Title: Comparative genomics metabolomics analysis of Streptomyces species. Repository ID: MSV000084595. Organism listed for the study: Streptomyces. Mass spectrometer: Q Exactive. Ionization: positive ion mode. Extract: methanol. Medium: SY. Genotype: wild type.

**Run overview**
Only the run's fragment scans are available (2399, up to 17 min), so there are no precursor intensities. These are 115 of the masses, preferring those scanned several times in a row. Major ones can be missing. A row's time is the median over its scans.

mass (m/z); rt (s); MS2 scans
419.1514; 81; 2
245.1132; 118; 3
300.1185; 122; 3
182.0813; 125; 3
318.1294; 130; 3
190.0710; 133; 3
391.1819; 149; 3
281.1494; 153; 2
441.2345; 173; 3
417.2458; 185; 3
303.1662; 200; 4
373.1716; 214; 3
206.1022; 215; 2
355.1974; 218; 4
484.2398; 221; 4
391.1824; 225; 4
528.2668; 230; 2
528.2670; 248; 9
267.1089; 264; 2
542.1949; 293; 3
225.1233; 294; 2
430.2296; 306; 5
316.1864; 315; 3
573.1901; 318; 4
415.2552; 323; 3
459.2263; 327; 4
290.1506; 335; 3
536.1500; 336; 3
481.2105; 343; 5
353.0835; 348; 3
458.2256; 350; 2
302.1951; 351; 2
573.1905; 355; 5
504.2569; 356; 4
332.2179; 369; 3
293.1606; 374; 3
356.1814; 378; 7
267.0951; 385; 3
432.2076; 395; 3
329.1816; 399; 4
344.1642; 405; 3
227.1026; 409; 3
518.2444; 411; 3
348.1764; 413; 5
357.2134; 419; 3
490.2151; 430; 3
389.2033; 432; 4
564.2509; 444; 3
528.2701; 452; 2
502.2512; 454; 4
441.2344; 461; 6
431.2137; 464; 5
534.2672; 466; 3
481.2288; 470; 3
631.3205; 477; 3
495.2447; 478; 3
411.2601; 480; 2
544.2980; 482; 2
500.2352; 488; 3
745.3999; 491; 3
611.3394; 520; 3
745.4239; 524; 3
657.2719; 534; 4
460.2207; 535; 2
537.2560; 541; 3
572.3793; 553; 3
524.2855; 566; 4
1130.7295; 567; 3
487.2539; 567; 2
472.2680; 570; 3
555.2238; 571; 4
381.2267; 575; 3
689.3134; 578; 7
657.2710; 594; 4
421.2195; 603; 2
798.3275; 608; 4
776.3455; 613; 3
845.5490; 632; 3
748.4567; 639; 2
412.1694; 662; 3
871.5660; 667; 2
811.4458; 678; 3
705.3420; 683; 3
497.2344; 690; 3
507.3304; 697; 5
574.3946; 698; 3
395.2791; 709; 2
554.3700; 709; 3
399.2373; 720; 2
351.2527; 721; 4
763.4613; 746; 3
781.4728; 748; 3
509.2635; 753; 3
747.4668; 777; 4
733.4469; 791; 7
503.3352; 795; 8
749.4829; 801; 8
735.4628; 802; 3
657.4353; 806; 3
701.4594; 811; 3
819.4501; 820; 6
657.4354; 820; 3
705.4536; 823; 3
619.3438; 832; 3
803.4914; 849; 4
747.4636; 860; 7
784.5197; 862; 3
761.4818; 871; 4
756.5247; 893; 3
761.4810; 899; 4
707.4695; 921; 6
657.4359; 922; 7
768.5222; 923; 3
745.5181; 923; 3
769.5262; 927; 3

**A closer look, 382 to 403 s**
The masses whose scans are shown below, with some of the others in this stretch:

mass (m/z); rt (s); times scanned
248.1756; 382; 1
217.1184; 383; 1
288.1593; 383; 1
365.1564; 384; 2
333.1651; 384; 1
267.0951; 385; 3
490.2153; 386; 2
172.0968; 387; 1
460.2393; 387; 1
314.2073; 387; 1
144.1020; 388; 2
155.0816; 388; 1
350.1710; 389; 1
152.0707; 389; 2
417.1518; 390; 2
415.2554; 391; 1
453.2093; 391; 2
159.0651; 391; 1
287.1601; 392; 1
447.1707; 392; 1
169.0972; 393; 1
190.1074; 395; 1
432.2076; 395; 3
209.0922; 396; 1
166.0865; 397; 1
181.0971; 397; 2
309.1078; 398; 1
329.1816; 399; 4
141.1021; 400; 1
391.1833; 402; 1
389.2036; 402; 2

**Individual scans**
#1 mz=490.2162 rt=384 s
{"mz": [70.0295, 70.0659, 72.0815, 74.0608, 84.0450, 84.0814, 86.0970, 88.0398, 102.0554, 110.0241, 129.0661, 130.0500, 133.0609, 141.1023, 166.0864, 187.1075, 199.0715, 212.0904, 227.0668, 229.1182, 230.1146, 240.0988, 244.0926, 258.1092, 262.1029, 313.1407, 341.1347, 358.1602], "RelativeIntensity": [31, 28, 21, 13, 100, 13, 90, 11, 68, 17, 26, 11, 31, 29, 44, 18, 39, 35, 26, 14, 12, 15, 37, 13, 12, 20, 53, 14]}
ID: Low-mass fragments fit 141.1023 C7H13N2O+, 130.0500 C5H8NO3+, 129.0661 C5H9N2O2+, 110.0241 C5H4NO2+, 102.0554 C4H8NO2+, 88.0398 C3H6NO2+, 86.0970 C5H12N+, 84.0450 C4H6NO+.

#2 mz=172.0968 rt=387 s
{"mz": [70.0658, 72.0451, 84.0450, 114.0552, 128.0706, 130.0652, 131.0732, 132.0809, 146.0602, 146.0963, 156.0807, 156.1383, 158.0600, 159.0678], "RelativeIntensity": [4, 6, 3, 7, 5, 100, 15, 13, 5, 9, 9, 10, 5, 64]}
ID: Composition C8H14NO3+; not identified further. This scan alone may not settle the call. Much of the strong signal is not assigned to this ion.

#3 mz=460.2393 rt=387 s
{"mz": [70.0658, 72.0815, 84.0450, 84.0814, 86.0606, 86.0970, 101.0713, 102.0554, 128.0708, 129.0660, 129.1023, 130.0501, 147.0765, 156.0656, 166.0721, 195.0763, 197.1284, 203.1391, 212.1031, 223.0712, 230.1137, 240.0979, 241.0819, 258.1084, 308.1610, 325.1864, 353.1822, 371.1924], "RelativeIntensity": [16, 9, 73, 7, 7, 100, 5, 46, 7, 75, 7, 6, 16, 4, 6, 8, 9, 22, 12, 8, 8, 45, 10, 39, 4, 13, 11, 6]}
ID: Ion formula probably C19H34N5O8+. This scan alone may not settle the call. (p = 0.72).
Annotated peaks:
  371.1924 C16H27N4O6+ (loss of C3H7NO2)
  353.1822 C16H25N4O5+
  325.1864 C14H29O8+
  308.1610 C15H22N3O4+
  258.1084 C10H16N3O5+
  241.0819 C10H13N2O5+
  240.0979 C10H14N3O4+
  230.1137 C9H16N3O4+
  223.0712 C10H11N2O4+
  212.1031 C9H14N3O3+
  203.1391 C9H19N2O3+
  197.1284 C10H17N2O2+
  195.0763 C9H11N2O3+
  156.0656 C7H10NO3+
  147.0765 C5H11N2O3+
  130.0501 C5H8NO3+
  129.1023 C6H13N2O+
  129.0660 C5H9N2O2+
  128.0708 C6H10NO2+
  102.0554 C4H8NO2+
  101.0713 C4H9N2O+
  86.0970 C5H12N+
  86.0606 C4H8NO+
  84.0814 C5H10N+
  84.0450 C4H6NO+
  72.0815 C4H10N+
  70.0658 C4H8N+

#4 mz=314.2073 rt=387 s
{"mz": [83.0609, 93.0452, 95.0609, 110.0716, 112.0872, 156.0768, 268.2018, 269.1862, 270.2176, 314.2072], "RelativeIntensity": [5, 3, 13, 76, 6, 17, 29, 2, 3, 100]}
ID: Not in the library, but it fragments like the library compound (CCCCCCCCC(=O)NC(Cc1c[nH]cn1)C(=O)O) offset by +18.0106 = +H2O. That gives C15H28N3O4+. Probably water added: a hydrated form, or a less dehydrated ion of the same compound; the site is not known.
Annotated peaks:
  314.2072 C15H28N3O4+ (precursor)
  270.2176 C14H28N3O2+ (loss of CO2)
  269.1862 C14H25N2O3+ (loss of CH3NO)
  268.2018 C14H26N3O2+ (loss of CH2O2)
  156.0768 C6H10N3O2+
  112.0872 C5H10N3+
  110.0716 C5H8N3+
  95.0609 C5H7N2+
  93.0452 C5H5N2+
  83.0609 C4H7N2+

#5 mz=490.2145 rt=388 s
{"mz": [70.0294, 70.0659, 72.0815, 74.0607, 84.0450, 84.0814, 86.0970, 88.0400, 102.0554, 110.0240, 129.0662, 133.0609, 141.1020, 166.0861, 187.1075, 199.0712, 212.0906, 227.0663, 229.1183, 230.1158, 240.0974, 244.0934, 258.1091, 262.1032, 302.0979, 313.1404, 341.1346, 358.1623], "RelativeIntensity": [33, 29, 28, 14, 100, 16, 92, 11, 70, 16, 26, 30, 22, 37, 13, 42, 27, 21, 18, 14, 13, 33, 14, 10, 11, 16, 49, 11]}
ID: Candidate ion formulas, none certain: C19H32N5O10+ 0.08. Low-mass fragments fit 129.0662 C5H9N2O2+, 110.0240 C5H4NO2+, 102.0554 C4H8NO2+, 86.0970 C5H12N+, 84.0450 C4H6NO+.

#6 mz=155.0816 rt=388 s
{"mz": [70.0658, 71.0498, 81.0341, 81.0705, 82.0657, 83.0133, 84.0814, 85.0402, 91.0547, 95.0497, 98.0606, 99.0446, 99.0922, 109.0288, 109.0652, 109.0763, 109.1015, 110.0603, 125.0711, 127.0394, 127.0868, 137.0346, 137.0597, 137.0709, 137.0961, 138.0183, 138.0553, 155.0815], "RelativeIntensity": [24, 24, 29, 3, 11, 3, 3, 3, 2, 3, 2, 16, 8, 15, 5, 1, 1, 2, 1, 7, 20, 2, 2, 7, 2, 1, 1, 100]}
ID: Composition C7H11N2O2+; not identified further. (p = 1.00).
Annotated peaks:
  155.0815 C7H11N2O2+ (precursor)
  138.0553 C7H8NO2+ (loss of NH3)
  137.0709 C7H9N2O+ (loss of H2O)
  127.0868 C6H11N2O+ (loss of CO)
  125.0711 C6H9N2O+ (loss of CH2O)
  110.0603 C6H8NO+ (loss of CH3NO)
  109.0763 C6H9N2+ (loss of CH2O2)
  109.0288 C6H5O2+ (loss of CH6N2)
  99.0922 C5H11N2+ (loss of C2O2)
  99.0446 C5H7O2+ (loss of C2H4N2)
  98.0606 C5H8NO+ (loss of C2H3NO)
  95.0497 C6H7O+ (loss of CH4N2O)
  85.0402 C3H5N2O+ (loss of C4H6O)
  84.0814 C5H10N+ (loss of C2HNO2)
  83.0133 C4H3O2+ (loss of C3H8N2)
  82.0657 C5H8N+ (loss of C2H3NO2)
  81.0705 C6H9+ (loss of CH2N2O2)
  81.0341 C5H5O+ (loss of C2H6N2O)
  71.0498 C4H7O+ (loss of C3H4N2O)
  70.0658 C4H8N+ (loss of C3H3NO2)
Chance of each structure for C7H10N2O2 [M+H]+:
  Cyclo-prolylglycine, O=C1NCC(=O)N2CCCC12 7%
  3-prop-2-enylpiperazine-2,5-dione, C=CCC1NC(=O)CNC1=O 6%
  6,7,8,8a-tetrahydro-4H-pyrrolo[1,2-a]pyrazine-1,3-dione, O=C1CN2CCCC2C(=O)N1 3%
  something else 84%

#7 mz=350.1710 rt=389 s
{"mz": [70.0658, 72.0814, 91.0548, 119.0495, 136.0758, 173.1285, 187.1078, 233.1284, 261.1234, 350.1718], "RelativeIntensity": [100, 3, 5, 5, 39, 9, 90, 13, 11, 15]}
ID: [M+H]+ of C17H23N3O5; a weak lead is Tyr-Pro-Ala, CC(NC(=O)C1CCCN1C(=O)C(N)Cc1ccc(O)cc1)C(=O)O or something close to it. (p = 0.64).
Annotated peaks:
  350.1718 C17H24N3O5+ (precursor)
  261.1234 C14H17N2O3+ (loss of C3H7NO2)
  233.1284 C13H17N2O2+
  187.1078 C8H15N2O3+
  173.1285 C8H17N2O2+
  136.0758 C8H10NO+
  119.0495 C8H7O+
  91.0548 C7H7+
  70.0658 C4H8N+

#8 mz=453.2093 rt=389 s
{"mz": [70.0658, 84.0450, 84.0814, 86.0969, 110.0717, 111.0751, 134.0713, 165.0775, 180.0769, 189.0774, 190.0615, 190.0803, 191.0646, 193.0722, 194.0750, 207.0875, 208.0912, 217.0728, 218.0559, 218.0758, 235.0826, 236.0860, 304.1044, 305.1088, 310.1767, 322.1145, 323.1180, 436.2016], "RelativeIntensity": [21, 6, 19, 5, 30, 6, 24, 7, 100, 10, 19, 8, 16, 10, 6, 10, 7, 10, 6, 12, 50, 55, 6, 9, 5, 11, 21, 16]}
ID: Low-mass fragments fit 134.0713 C7H8N3+, 110.0717 C5H8N3+, 86.0969 C5H12N+, 84.0814 C5H10N+, 84.0450 C4H6NO+.

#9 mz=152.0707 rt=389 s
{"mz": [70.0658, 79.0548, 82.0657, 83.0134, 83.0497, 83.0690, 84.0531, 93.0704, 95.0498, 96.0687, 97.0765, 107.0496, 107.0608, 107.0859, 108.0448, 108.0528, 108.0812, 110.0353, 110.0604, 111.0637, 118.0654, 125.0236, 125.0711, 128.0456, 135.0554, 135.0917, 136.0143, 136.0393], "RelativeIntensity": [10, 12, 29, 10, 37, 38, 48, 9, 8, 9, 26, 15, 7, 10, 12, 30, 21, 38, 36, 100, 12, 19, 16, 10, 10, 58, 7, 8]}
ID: Composition C8H10NO2+; not identified further. Much of the strong signal is not assigned to this ion.

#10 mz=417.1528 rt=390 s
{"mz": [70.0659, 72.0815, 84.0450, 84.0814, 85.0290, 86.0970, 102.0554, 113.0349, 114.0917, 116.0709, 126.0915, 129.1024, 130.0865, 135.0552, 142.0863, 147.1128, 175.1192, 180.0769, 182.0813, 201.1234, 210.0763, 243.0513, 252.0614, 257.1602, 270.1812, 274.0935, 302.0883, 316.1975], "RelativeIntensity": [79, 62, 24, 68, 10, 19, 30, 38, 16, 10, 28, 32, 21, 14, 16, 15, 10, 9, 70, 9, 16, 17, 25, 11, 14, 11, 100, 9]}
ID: Low-mass fragments fit 147.1128 C6H15N2O2+, 142.0863 C7H12NO2+, 135.0552 C7H7N2O+, 130.0865 C6H12NO2+, 129.1024 C6H13N2O+, 126.0915 C7H12NO+, 116.0709 C5H10NO2+, 114.0917 C6H12NO+, 113.0349 C4H5N2O2+, 102.0554 C4H8NO2+, 86.0970 C5H12N+, 85.0290 C4H5O2+, 84.0814 C5H10N+, 84.0450 C4H6NO+.

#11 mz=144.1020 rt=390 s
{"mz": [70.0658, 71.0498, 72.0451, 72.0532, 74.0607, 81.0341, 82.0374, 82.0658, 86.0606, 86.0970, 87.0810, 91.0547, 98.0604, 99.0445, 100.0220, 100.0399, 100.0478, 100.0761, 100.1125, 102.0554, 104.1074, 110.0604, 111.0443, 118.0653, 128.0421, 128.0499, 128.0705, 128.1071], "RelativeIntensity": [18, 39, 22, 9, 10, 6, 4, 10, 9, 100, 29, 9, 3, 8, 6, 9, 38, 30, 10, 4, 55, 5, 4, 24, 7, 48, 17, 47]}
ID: Ion formula probably C7H14NO2+. (p = 0.80).
Annotated peaks:
  128.0705 C6H10NO2+ (loss of CH4)
  110.0604 C6H8NO+
  102.0554 C4H8NO2+ (loss of C3H6)
  100.1125 C6H14N+ (loss of CO2)
  100.0761 C5H10NO+ (loss of C2H4O)
  100.0399 C4H6NO2+ (loss of C3H8)
  99.0445 C5H7O2+ (loss of C2H7N)
  91.0547 C7H7+ (loss of 2 H2O + NH3)
  87.0810 C5H11O+ (loss of C2H3NO)
  86.0970 C5H12N+ (loss of C2H2O2)
  86.0606 C4H8NO+ (loss of C3H6O)
  82.0658 C5H8N+ (loss of C2H6O2)
  81.0341 C5H5O+
  74.0607 C3H8NO+ (loss of C4H6O)
  72.0451 C3H6NO+ (loss of C4H8O)
  71.0498 C4H7O+ (loss of C3H7NO)
  70.0658 C4H8N+ (loss of C3H6O2)

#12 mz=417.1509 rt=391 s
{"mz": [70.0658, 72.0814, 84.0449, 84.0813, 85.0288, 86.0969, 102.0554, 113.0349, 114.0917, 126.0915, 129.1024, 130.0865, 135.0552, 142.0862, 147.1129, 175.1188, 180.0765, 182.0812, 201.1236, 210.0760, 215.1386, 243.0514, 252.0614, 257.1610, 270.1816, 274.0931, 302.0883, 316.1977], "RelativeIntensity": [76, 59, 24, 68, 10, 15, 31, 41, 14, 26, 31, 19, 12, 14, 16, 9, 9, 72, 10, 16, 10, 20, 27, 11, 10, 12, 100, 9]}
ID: Low-mass fragments fit 147.1129 C6H15N2O2+, 142.0862 C7H12NO2+, 135.0552 C7H7N2O+, 130.0865 C6H12NO2+, 129.1024 C6H13N2O+, 126.0915 C7H12NO+, 114.0917 C6H12NO+, 113.0349 C4H5N2O2+, 102.0554 C4H8NO2+, 86.0969 C5H12N+, 85.0288 C4H5O2+, 84.0813 C5H10N+, 84.0449 C4H6NO+.

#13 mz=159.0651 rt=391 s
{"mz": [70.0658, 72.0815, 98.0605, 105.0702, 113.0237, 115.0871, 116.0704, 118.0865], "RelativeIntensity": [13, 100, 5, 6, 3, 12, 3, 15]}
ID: Low-mass fragments fit 105.0702 C8H9+.

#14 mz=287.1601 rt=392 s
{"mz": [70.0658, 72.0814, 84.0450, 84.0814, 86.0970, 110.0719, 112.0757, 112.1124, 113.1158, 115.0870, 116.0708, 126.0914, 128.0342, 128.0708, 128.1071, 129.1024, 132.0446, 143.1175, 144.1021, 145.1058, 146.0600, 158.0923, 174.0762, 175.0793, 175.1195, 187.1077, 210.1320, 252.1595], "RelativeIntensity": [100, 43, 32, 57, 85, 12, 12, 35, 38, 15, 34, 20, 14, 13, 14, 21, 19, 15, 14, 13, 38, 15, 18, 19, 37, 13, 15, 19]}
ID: Ion formula probably C13H23N2O5+. (p = 0.62).
Annotated peaks:
  187.1077 C8H15N2O3+
  174.0762 C7H12NO4+
  146.0600 C9H8NO+
  144.1021 C7H14NO2+
  143.1175 C7H15N2O+
  132.0446 C8H6NO+
  129.1024 C6H13N2O+
  128.1071 C7H14NO+
  128.0708 C6H10NO2+
  128.0342 C5H6NO3+
  126.0914 C7H12NO+
  116.0708 C5H10NO2+
  115.0870 C5H11N2O+
  112.1124 C7H14N+
  112.0757 C6H10NO+
  86.0970 C5H12N+
  84.0814 C5H10N+
  84.0450 C4H6NO+
  72.0814 C4H10N+
  70.0658 C4H8N+

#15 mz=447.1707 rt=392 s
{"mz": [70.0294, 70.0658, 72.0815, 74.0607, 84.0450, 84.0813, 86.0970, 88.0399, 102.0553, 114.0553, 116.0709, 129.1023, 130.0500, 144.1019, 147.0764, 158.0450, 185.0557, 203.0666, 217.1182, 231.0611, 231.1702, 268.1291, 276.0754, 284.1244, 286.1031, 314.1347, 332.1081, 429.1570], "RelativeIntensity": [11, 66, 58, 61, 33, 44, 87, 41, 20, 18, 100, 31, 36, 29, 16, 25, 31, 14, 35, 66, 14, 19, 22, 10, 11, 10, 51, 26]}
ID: Ion C17H27N4O10+, likely [M+H]+ of C17H26N4O10; structure open. (p = 0.97). Class: Polypeptides.
Annotated peaks:
  314.1347 C13H20N3O6+
  286.1031 C11H16N3O6+
  284.1244 C12H18N3O5+
  268.1291 C12H18N3O4+
  231.1702 C11H23N2O3+
  231.0611 C8H11N2O6+
  217.1182 C9H17N2O4+
  203.0666 C7H11N2O5+
  185.0557 C7H9N2O4+
  158.0450 C6H8NO4+
  147.0764 C5H11N2O3+
  144.1019 C7H14NO2+
  130.0500 C5H8NO3+
  129.1023 C6H13N2O+
  116.0709 C5H10NO2+
  114.0553 C5H8NO2+
  102.0553 C4H8NO2+
  88.0399 C3H6NO2+
  86.0970 C5H12N+
  84.0813 C5H10N+
  84.0450 C4H6NO+
  74.0607 C3H8NO+
  72.0815 C4H10N+
  70.0658 C4H8N+
  70.0294 C3H4NO+
Chance of each structure for C17H26N4O10 [M+H]+:
  CC(O)C(NC(=O)C(CC(=O)O)NC(=O)C(N)CC(=O)O)C(=O)N1CCCC1C(=O)O (in silico) 16%
  something else 84%

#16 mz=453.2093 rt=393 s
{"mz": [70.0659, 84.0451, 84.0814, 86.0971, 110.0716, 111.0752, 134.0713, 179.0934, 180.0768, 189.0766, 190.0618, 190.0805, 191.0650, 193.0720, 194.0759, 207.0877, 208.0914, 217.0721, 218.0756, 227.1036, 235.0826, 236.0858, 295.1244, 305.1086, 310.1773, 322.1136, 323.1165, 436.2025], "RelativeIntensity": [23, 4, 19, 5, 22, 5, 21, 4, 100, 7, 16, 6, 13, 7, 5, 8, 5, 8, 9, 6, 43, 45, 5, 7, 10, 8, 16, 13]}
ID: Low-mass fragments fit 134.0713 C7H8N3+, 110.0716 C5H8N3+.

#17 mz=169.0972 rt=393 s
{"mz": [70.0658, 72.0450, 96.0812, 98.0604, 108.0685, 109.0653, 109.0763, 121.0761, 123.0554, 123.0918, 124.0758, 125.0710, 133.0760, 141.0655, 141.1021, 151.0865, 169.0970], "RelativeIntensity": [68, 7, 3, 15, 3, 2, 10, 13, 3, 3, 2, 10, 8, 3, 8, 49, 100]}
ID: Tentatively Cyclo(-Ala-Pro), CC1N=C(O)C2CCCN2C1=O (C8H12N2O2, [M+H]+). (p = 0.55).
Annotated peaks:
  169.0970 C8H13N2O2+ (precursor)
  151.0865 C8H11N2O+ (loss of H2O)
  141.1021 C7H13N2O+ (loss of CO)
  141.0655 C6H9N2O2+ (loss of C2H4)
  133.0760 C8H9N2+ (loss of 2 H2O)
  125.0710 C6H9N2O+ (loss of C2H4O)
  121.0761 C7H9N2+ (loss of CH4O2)
  109.0763 C6H9N2+ (loss of C2H4O2)
  98.0604 C5H8NO+ (loss of C3H5NO)
  96.0812 C6H10N+ (loss of C2H3NO2)
  72.0450 C3H6NO+ (loss of C5H7NO)
  70.0658 C4H8N+ (loss of C4H5NO2)
Chance of each structure for C8H12N2O2 [M+H]+:
  Cyclo(-Ala-Pro), CC1N=C(O)C2CCCN2C1=O 55%
  N-ethenyl-N-[2-[ethenyl(formyl)amino]ethyl]formamide, C=CN(C=O)CCN(C=C)C=O 3%
  3-[2-[[(Z)-3-oxoprop-1-enyl]amino]ethylamino]prop-2-enal, O=CC=CNCCNC=CC=O 3%
  something else 39%

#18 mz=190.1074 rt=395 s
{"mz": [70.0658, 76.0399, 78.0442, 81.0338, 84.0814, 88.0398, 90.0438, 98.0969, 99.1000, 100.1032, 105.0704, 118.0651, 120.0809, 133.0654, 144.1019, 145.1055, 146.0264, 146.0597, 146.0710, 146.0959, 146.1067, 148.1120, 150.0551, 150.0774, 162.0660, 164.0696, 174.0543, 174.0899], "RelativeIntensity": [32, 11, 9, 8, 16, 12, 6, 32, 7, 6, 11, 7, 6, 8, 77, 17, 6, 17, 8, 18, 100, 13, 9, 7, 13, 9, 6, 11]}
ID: Composition C8H16NO4+; not identified further. (p = 1.00). Class: Carboxylic acids and derivatives.
Annotated peaks:
  144.1019 C7H14NO2+ (loss of CH2O2)
  118.0651 C8H8N+
  98.0969 C6H12N+ (loss of C2H4O4)
  88.0398 C3H6NO2+
  84.0814 C5H10N+
  81.0338 C5H5O+
  76.0399 C2H6NO2+
  70.0658 C4H8N+

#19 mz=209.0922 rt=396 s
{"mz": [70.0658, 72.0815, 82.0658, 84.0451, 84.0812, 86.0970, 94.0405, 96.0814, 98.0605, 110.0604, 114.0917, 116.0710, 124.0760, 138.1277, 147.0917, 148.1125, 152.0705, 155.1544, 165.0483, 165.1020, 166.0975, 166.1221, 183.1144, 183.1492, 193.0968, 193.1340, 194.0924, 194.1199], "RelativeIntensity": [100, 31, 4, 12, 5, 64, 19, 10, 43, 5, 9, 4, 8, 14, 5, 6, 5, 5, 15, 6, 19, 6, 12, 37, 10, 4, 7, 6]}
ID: Ion formula probably C10H13N2O3+. (p = 0.75).
Annotated peaks:
  165.1020 C9H13N2O+ (loss of CO2)
  152.0705 C8H10NO2+ (loss of C2H3NO)
  147.0917 C9H11N2+ (loss of CH2O3)
  124.0760 C7H10NO+ (loss of C3H3NO2)
  116.0710 C5H10NO2+ (loss of C5H3NO)
  110.0604 C6H8NO+ (loss of C4H5NO2)
  98.0605 C5H8NO+
  96.0814 C6H10N+
  94.0405 C6H6O+•
  84.0812 C5H10N+
  84.0451 C4H6NO+
  82.0658 C5H8N+
  72.0815 C4H10N+
  70.0658 C4H8N+

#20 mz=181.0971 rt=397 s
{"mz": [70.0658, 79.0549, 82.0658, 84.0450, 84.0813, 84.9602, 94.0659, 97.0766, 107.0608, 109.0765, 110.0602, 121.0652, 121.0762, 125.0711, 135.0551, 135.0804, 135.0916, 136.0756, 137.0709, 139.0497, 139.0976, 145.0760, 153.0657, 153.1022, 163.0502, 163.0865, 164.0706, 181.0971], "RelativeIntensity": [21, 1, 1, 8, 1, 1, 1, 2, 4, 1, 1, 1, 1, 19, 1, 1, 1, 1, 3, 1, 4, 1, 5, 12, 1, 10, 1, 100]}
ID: Composition C9H13N2O2+; not identified further. This scan alone may not settle the call. (p = 0.96).
Annotated peaks:
  181.0971 C9H13N2O2+ (precursor)
  164.0706 C9H10NO2+ (loss of NH3)
  163.0865 C9H11N2O+ (loss of H2O)
  153.1022 C8H13N2O+ (loss of CO)
  153.0657 C7H9N2O2+ (loss of C2H4)
  145.0760 C9H9N2+ (loss of 2 H2O)
  139.0497 C6H7N2O2+ (loss of C3H6)
  137.0709 C7H9N2O+ (loss of C2H4O)
  136.0756 C8H10NO+ (loss of CH3NO)
  135.0916 C8H11N2+ (loss of CH2O2)
  135.0551 C7H7N2O+ (loss of C2H6O)
  125.0711 C6H9N2O+ (loss of C3H4O)
  121.0762 C7H9N2+ (loss of C2H4O2)
  121.0652 C8H9O+ (loss of CH4N2O)
  110.0602 C6H8NO+ (loss of C3H5NO)
  109.0765 C6H9N2+ (loss of C3H4O2)
  107.0608 C6H7N2+ (loss of C3H6O2)
  97.0766 C5H9N2+ (loss of C4H4O2)
  94.0659 C6H8N+ (loss of C3H5NO2)
  84.0813 C5H10N+ (loss of C4H3NO2)
  84.0450 C4H6NO+ (loss of C5H7NO)
  82.0658 C5H8N+ (loss of C4H5NO2)
  79.0549 C6H7+
  70.0658 C4H8N+

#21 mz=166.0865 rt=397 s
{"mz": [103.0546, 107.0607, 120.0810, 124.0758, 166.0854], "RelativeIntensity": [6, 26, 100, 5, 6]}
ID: [M+H]+ of C9H11NO2; probably Phenylalanine, NC(Cc1ccccc1)C(=O)O or a near isomer. (p = 0.72). Class: Carboxylic acids and derivatives.
Annotated peaks:
  166.0854 C9H12NO2+ (precursor)
  124.0758 C7H10NO+ (loss of C2H2O)
  120.0810 C8H10N+ (loss of CH2O2)
  103.0546 C8H7+ (loss of CH5NO2)
Chance of each structure for C9H11NO2 [M+H]+:
  Phenylalanine, NC(Cc1ccccc1)C(=O)O 46%
  something else 54%

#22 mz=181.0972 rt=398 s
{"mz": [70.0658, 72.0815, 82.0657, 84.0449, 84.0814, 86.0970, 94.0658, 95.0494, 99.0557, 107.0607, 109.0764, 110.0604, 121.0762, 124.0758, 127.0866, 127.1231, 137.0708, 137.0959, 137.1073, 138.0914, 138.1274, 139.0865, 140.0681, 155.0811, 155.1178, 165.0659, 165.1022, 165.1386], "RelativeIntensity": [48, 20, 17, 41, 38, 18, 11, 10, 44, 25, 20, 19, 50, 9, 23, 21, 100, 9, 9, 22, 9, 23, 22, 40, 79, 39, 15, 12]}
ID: Ion formula probably C9H13N2O2+. (p = 0.53).
Annotated peaks:
  165.0659 C8H9N2O2+ (loss of CH4)
  155.0811 C7H11N2O2+ (loss of C2H2)
  139.0865 C7H11N2O+ (loss of C2H2O)
  138.0914 C8H12NO+ (loss of HNCO)
  137.1073 C8H13N2+ (loss of CO2)
  137.0708 C7H9N2O+ (loss of C2H4O)
  127.0866 C6H11N2O+ (loss of C3H2O)
  124.0758 C7H10NO+ (loss of C2H3NO)
  121.0762 C7H9N2+ (loss of C2H4O2)
  110.0604 C6H8NO+ (loss of C3H5NO)
  109.0764 C6H9N2+ (loss of C3H4O2)
  107.0607 C6H7N2+ (loss of C3H6O2)
  99.0557 C4H7N2O+ (loss of C5H6O)
  95.0494 C6H7O+ (loss of C3H6N2O)
  94.0658 C6H8N+ (loss of C3H5NO2)
  84.0814 C5H10N+ (loss of C4H3NO2)
  84.0449 C4H6NO+ (loss of C5H7NO)
  82.0657 C5H8N+ (loss of C4H5NO2)
  72.0815 C4H10N+
  70.0658 C4H8N+

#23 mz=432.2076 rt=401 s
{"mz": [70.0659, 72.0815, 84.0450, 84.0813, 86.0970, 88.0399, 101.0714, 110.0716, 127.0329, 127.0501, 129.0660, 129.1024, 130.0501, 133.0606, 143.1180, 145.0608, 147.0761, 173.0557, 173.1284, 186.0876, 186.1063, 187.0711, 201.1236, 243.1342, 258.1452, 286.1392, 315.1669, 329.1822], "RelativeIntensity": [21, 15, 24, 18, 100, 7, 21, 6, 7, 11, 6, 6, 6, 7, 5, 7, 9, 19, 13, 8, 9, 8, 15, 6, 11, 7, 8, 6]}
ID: Ion C17H30N5O8+, likely [M+H]+ of C17H29N5O8; structure open. (p = 0.99).
Annotated peaks:
  329.1822 C14H25N4O5+
  315.1669 C13H23N4O5+
  258.1452 C11H20N3O4+
  243.1342 C11H19N2O4+
  201.1236 C9H17N2O3+
  187.0711 C7H11N2O4+
  186.0876 C7H12N3O3+
  173.1284 C8H17N2O2+
  173.0557 C6H9N2O4+
  147.0761 C5H11N2O3+
  145.0608 C5H9N2O3+
  143.1180 C7H15N2O+
  133.0606 C4H9N2O3+
  130.0501 C5H8NO3+
  129.1024 C6H13N2O+
  129.0660 C5H9N2O2+
  127.0501 C5H7N2O2+
  110.0716 C5H8N3+
  101.0714 C4H9N2O+
  88.0399 C3H6NO2+
  86.0970 C5H12N+
  84.0813 C5H10N+
  84.0450 C4H6NO+
  72.0815 C4H10N+
  70.0659 C4H8N+

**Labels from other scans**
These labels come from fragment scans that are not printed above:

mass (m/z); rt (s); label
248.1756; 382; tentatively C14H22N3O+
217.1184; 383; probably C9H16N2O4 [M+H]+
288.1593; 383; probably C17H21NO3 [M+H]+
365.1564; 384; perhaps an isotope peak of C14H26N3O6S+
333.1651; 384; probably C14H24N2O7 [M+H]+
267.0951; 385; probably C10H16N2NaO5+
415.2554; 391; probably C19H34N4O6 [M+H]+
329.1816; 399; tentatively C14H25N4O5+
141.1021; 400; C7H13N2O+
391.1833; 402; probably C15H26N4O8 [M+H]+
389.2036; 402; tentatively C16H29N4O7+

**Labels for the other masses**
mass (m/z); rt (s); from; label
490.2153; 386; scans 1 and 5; not assigned
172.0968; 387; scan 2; probably C8H14NO3+ (the spectrum may be mixed)
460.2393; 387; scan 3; tentatively C19H34N5O8+
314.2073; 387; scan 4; C15H28N3O4+
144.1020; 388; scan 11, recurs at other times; tentatively C7H14NO2+ (perhaps background, or a peak's tail)
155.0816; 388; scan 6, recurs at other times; C7H11N2O2+ (perhaps background, or a peak's tail)
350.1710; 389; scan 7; tentatively Tyr-Pro-Ala or an isomer, C17H23N3O5 [M+H]+
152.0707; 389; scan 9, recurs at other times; probably C8H10NO2+ (the spectrum may be mixed) (perhaps background, or a peak's tail)
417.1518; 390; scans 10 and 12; not assigned
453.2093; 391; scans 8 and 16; not assigned
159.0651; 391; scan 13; not assigned
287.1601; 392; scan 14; tentatively C13H23N2O5+
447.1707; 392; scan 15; probably C17H26N4O10 [M+H]+
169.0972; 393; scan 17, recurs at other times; tentatively Cyclo(-Ala-Pro), C8H12N2O2 [M+H]+ (perhaps background, or a peak's tail)
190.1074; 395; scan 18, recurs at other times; C8H16NO4+ (perhaps background, or a peak's tail)
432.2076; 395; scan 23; probably C17H29N5O8 [M+H]+
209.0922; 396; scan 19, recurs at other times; tentatively C10H13N2O3+ (perhaps background, or a peak's tail)
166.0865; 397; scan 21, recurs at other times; likely Phenylalanine or an isomer, C9H11NO2 [M+H]+ (perhaps background, or a peak's tail)
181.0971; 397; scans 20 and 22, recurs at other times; probably C9H13N2O2+ (perhaps background, or a peak's tail)
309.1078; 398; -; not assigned